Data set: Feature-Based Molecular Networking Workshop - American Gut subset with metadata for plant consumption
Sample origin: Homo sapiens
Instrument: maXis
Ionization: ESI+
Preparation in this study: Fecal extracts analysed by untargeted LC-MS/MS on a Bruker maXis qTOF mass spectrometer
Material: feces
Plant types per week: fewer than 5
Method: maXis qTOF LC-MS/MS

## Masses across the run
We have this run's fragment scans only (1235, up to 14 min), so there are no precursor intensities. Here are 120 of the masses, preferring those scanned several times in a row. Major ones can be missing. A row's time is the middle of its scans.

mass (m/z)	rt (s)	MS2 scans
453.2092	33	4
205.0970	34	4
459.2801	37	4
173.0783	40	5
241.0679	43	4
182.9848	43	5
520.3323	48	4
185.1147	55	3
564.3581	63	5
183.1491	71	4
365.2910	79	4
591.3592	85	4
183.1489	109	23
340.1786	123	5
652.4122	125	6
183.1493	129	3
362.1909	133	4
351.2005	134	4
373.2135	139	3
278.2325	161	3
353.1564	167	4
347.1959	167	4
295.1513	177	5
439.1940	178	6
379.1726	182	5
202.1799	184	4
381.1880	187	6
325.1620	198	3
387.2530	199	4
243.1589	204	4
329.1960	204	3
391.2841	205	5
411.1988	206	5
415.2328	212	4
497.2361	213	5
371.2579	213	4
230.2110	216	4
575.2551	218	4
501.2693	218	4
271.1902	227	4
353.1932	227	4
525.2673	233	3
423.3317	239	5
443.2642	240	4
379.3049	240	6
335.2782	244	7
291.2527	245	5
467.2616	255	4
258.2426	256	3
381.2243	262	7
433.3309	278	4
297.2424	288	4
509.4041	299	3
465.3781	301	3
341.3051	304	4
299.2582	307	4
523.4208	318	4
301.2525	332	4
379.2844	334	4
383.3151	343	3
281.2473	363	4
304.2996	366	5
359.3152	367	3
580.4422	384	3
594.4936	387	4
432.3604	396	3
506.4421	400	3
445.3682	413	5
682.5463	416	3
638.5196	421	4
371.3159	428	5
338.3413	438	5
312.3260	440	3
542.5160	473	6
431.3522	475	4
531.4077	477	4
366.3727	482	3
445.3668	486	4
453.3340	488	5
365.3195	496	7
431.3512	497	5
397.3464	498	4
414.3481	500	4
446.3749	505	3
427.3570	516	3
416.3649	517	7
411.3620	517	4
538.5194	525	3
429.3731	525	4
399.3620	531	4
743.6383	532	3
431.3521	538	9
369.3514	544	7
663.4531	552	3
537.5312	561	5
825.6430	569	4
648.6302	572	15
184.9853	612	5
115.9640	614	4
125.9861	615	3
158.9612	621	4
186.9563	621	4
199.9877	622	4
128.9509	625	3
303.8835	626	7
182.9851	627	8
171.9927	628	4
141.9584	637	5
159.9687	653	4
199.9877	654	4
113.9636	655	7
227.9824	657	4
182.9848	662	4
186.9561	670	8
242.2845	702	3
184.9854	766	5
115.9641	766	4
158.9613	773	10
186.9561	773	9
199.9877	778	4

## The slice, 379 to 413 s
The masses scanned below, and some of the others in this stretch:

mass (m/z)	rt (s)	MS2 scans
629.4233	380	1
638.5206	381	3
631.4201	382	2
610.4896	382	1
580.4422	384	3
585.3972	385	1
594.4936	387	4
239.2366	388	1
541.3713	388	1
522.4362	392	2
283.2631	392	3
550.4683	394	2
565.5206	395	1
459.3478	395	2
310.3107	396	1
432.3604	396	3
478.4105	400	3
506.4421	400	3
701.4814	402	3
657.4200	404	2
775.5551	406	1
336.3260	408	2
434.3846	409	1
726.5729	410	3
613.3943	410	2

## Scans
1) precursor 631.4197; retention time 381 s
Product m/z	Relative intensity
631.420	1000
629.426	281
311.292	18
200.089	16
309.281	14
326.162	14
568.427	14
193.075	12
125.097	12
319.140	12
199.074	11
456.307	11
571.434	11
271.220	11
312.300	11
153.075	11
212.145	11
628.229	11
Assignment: Ion C32H62NaO10+, likely [M+Na]+ of C32H62O10; structure open. What was isolated is the M+2 isotope of that ion.

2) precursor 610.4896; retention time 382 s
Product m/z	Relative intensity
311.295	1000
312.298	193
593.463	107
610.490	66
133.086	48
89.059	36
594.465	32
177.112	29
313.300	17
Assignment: [M+NH4]+ of C32H64O9; a weak lead is CCCCCCCCCCCCCCCCCC(=O)OCCOCCOCCOCCOCCOCCOCCO or something close to it.
Assigned peaks: 311.295: C20H39O2+; 593.463: C32H65O9+ loss of NH3; 610.490: C32H68NO9+ (precursor)

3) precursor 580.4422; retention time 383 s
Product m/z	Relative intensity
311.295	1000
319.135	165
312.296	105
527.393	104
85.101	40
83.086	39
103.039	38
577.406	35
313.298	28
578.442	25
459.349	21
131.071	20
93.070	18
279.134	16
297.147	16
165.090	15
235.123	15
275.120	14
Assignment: [M+NH4]+ of C30H58O9; a weak lead is CCCCCCCCCCCCCCCCCC(=O)OCCOCCOCCOCCOCCOCC(=O)O or something close to it.
Assigned peaks: 311.295: C20H39O2+; 527.393: C30H55O7+ loss of 2 H2O + NH3

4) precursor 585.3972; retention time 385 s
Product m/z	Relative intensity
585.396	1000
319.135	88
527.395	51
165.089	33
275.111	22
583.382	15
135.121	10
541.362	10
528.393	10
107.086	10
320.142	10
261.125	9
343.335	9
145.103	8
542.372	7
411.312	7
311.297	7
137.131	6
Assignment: Appears at about the same time as scan 3, and the two masses fit one molecule, C30H58O9, as [M+NH4]+ there and [M+Na]+ here. [M+Na]+ of C30H58O9; a weak lead is CCCCCCCCCCCCCCCCCC(=O)OCCOCCOCCOCCOCCOCC(=O)O or something close to it.
Assigned peaks: 107.086: C8H11+; 165.089: C8H14NaO2+; 275.111: C10H20NaO7+; 319.135: C12H24NaO8+; 411.312: C24H43O5+; 527.395: C30H55O7+; 585.396: C30H58NaO9+ (precursor)

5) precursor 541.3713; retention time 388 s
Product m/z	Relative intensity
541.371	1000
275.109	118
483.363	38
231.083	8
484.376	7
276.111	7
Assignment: [M+Na]+ of C28H54O8; a weak lead is CCCCCCCCCCCCCCCCCC(=O)OCCOCCOCCOCCOCC(=O)O or something close to it.
Assigned peaks: 231.083: C8H16NaO6+; 275.109: C10H20NaO7+; 541.371: C28H54NaO8+ (precursor)
Possible structures for C28H54O8 [M+Na]+ (probability): CCCCCCCCCCCCCCCCCC(=O)OCCOCCOCCOCCOCC(=O)O (46%); none of these (54%)

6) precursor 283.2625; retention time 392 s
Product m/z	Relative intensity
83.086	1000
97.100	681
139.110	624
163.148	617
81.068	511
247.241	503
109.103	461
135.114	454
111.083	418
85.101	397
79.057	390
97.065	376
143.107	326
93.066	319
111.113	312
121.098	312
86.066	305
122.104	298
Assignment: Mass differences fit 2 H2O to 247.241. Low-mass fragments fit 143.107 C8H15O2+, 97.065 C6H9O+, 85.101 C6H13+. Formula: undetermined. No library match.

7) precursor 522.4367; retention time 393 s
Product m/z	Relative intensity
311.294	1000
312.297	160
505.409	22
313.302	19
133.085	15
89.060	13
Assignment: Composition C28H60NO7+; not identified further. Much of the strong signal is not assigned to this ion.

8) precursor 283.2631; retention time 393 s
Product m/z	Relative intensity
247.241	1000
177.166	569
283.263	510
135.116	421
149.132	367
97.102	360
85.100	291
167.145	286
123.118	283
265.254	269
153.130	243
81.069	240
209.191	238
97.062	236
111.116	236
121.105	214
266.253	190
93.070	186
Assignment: Composition C18H35O2+; not identified further.

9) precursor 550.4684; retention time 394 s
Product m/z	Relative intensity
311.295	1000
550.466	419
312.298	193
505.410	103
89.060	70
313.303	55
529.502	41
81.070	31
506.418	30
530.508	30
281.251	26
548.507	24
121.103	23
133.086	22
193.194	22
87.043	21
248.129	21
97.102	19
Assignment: Composition C30H64NO7+; not identified further. Much of the strong signal is not assigned to this ion.

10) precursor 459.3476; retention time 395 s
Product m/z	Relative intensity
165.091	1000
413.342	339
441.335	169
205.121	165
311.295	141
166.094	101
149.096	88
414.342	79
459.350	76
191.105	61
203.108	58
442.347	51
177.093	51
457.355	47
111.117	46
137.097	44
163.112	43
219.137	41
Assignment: Ion C29H47O4+, likely [M+H]+ of C29H46O4; structure open.
Assigned peaks: 111.117: C8H15+; 137.097: C9H13O+; 149.096: C10H13O+; 163.112: C11H15O+; 165.091: C10H13O2+; 311.295: C20H39O2+ loss of C9H8O2; 413.342: C28H45O2+ loss of CH2O2; 441.335: C29H45O3+ loss of H2O; 459.350: C29H47O4+ (precursor)

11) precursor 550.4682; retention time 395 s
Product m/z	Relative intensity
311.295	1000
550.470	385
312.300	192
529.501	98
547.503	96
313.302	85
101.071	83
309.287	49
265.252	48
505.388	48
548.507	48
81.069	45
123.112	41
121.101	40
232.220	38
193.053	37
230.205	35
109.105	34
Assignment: Composition C30H64NO7+; not identified further. This scan alone may not settle the call. Much of the strong signal is not assigned to this ion.

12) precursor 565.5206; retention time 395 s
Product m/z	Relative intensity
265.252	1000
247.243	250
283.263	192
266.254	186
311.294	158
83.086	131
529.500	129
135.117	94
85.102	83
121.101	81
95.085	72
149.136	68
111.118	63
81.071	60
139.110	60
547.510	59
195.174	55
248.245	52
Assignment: Composition C36H69O4+; not identified further.
Assigned peaks: 83.086: C6H11+; 85.102: C6H13+; 95.085: C7H11+; 121.101: C9H13+; 135.117: C10H15+; 195.174: C13H23O+; 247.243: C18H31+; 265.252: C18H33O+; 283.263: C18H35O2+; 311.294: C20H39O2+; 547.510: C36H67O3+ loss of H2O

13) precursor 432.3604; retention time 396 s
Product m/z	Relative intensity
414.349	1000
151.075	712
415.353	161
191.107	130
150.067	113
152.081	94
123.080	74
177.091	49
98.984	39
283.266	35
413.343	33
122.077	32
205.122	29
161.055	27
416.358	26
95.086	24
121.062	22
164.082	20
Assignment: Ranked ion formulas (unconfirmed): C24H51NO3P+ 0.11. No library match.

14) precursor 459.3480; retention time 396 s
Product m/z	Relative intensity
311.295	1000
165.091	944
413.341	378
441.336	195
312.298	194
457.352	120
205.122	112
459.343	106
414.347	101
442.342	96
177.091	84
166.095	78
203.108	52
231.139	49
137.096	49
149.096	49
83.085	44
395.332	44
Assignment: Ion C29H47O4+, likely [M+H]+ of C29H46O4; structure open. Likely class: Prenol lipids.
Assigned peaks: 83.085: C6H11+; 137.096: C9H13O+; 149.096: C10H13O+; 165.091: C10H13O2+; 177.091: C11H13O2+; 205.122: C13H17O2+; 231.139: C15H19O2+; 311.295: C20H39O2+ loss of C9H8O2; 395.332: C28H43O+ loss of CH2O2 + H2O; 413.341: C28H45O2+ loss of CH2O2; 441.336: C29H45O3+ loss of H2O; 459.343: C29H47O4+ (precursor)

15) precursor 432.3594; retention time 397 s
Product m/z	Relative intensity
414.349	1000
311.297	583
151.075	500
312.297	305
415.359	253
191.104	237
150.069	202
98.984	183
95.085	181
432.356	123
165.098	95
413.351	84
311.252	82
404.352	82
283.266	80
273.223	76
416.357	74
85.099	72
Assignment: Mass differences fit H2O to 414.349. Low-mass fragments fit 95.085 C7H11+. Formula: undetermined. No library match.

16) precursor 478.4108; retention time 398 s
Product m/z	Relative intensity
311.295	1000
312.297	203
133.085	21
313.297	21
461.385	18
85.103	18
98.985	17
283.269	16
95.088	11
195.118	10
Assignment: Composition C26H56NO6+; not identified further. Much of the strong signal is not assigned to this ion.

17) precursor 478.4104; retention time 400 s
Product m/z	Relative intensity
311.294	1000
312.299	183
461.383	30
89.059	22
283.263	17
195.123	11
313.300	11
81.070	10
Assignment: Composition C26H56NO6+; not identified further. Much of the strong signal is not assigned to this ion.

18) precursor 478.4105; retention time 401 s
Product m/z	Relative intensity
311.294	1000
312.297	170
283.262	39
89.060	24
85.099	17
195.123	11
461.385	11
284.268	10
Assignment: Composition C26H56NO6+; not identified further. Much of the strong signal is not assigned to this ion.

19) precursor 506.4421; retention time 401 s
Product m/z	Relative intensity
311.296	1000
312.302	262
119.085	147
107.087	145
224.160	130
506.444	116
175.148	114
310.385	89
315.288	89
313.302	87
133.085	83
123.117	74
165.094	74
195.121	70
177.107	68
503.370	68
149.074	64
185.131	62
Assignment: Low-mass fragments fit 123.117 C9H15+, 119.085 C9H11+. Formula: undetermined. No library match.

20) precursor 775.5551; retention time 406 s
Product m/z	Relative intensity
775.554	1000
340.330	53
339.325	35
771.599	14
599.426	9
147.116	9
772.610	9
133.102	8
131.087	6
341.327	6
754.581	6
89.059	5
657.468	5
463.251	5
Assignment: Ion C40H80NaO12+, likely [M+Na]+ of C40H80O12; structure open.

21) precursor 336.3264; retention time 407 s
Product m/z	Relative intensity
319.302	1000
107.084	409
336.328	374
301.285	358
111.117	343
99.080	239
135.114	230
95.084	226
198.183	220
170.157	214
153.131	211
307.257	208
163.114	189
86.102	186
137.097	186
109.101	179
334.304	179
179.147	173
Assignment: Best ion formula, uncertain: C22H42NO+. This scan alone may not settle the call.

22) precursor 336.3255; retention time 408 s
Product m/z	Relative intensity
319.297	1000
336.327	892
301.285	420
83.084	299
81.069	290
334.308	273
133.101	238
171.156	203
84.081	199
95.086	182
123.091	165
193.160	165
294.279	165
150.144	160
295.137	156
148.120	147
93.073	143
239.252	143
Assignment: Best ion formula, uncertain: C22H42NO+.

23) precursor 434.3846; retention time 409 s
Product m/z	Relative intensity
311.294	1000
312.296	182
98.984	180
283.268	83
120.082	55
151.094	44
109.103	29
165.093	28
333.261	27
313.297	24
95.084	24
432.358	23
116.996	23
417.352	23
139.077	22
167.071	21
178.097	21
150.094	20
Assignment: Composition C24H52NO5+; not identified further. Much of the strong signal is not assigned to this ion.

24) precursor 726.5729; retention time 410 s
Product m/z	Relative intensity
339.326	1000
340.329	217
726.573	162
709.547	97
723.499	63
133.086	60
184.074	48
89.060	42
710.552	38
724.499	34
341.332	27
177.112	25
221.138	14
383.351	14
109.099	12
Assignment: Ion C38H80NO11+, likely [M+NH4]+ of C38H76O11; structure open.
Assigned peaks: 339.326: C22H43O2+; 709.547: C38H77O11+ loss of NH3; 726.573: C38H80NO11+ (precursor)
Possible structures for C38H76O11 [M+NH4]+ (probability): CCCCCCCCC=CCCCCCCCCOCCOCCOCCOCCOCCOCCOCCOCCOCCOCCO (23%); CCCCCCCCCCCCCCCCCCCC(=O)OCCOCCOCCOCCOCCOCCOCCOCCOCCO (in silico) (11%); none of these (66%)

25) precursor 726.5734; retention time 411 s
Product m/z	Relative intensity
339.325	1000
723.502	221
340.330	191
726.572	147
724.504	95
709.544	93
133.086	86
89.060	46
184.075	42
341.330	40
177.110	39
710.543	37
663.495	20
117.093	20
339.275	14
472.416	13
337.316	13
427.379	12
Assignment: Ion C38H80NO11+, likely [M+NH4]+ of C38H76O11; structure open.
Assigned peaks: 184.075: C12H10NO+; 339.325: C22H43O2+; 709.544: C38H77O11+ loss of NH3; 726.572: C38H80NO11+ (precursor)
Possible structures for C38H76O11 [M+NH4]+ (probability): CCCCCCCCC=CCCCCCCCCOCCOCCOCCOCCOCCOCCOCCOCCOCCOCCO (23%); CCCCCCCCCCCCCCCCCCCC(=O)OCCOCCOCCOCCOCCOCCOCCOCCOCCO (in silico) (11%); none of these (66%)

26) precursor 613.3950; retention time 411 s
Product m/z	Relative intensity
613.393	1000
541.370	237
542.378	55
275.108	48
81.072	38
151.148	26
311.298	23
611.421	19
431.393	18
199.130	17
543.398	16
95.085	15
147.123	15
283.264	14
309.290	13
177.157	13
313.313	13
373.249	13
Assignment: Low-mass fragments fit 151.148 C11H19+, 147.123 C5H15N4O+. Formula: undetermined. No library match.

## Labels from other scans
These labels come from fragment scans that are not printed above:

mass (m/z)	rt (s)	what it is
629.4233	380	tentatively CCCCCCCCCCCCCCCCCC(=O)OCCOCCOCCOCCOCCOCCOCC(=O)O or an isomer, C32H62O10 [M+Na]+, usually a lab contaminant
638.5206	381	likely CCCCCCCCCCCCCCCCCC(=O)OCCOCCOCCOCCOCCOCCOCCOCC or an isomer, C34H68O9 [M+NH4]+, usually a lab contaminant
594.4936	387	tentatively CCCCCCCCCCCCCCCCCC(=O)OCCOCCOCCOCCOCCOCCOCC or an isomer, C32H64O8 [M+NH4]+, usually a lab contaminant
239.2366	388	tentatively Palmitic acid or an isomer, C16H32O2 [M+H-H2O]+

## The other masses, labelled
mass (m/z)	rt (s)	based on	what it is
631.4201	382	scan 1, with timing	probably [M+K]+ of the molecule that gives 610.4896 (tentatively CCCCCCCCCCCCCCCCCC(=O)OCCOCCOCCOCCOCCOCCOCCO or an isomer), usually a lab contaminant
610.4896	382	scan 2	tentatively CCCCCCCCCCCCCCCCCC(=O)OCCOCCOCCOCCOCCOCCOCCO or an isomer, C32H64O9 [M+NH4]+, usually a lab contaminant
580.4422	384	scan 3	tentatively CCCCCCCCCCCCCCCCCC(=O)OCCOCCOCCOCCOCCOCC(=O)O or an isomer, C30H58O9 [M+NH4]+, usually a lab contaminant
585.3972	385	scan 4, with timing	probably [M+Na]+ of the molecule that gives 580.4422 (C30H58O9), usually a lab contaminant
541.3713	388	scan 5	tentatively CCCCCCCCCCCCCCCCCC(=O)OCCOCCOCCOCCOCC(=O)O or an isomer, C28H54O8 [M+Na]+, usually a lab contaminant
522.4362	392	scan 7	probably C28H60NO7+ (the spectrum may be mixed)
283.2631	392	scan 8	probably C18H35O2+
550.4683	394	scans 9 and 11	probably C30H64NO7+ (the spectrum may be mixed), in a PEG-type series, so probably a contaminant
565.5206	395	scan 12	C36H69O4+
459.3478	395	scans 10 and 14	probably C29H46O4 [M+H]+
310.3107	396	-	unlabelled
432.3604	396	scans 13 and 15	unlabelled
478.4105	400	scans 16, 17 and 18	probably C26H56NO6+ (the spectrum may be mixed)
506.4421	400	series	likely a PEG-type polymer or detergent, in a series 44.026 Da apart in neutral mass
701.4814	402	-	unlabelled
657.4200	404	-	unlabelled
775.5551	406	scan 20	probably C40H80O12 [M+Na]+
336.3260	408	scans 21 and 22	tentatively C22H42NO+
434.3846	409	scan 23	probably C24H52NO5+ (the spectrum may be mixed)
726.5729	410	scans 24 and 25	probably C38H76O11 [M+NH4]+
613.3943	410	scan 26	unlabelled

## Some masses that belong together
- At 382 s, 2 masses probably come from one molecule, tentatively CCCCCCCCCCCCCCCCCC(=O)OCCOCCOCCOCCOCCOCCOCCO or an isomer (C32H64O9), usually a lab contaminant: 610.4896 [M+NH4]+ and 631.4201 [M+K]+.
- At 384 s, 2 masses probably come from one molecule, tentatively CCCCCCCCCCCCCCCCCC(=O)OCCOCCOCCOCCOCCOCC(=O)O or an isomer (C30H58O9), usually a lab contaminant: 580.4422 [M+NH4]+ and 585.3972 [M+Na]+.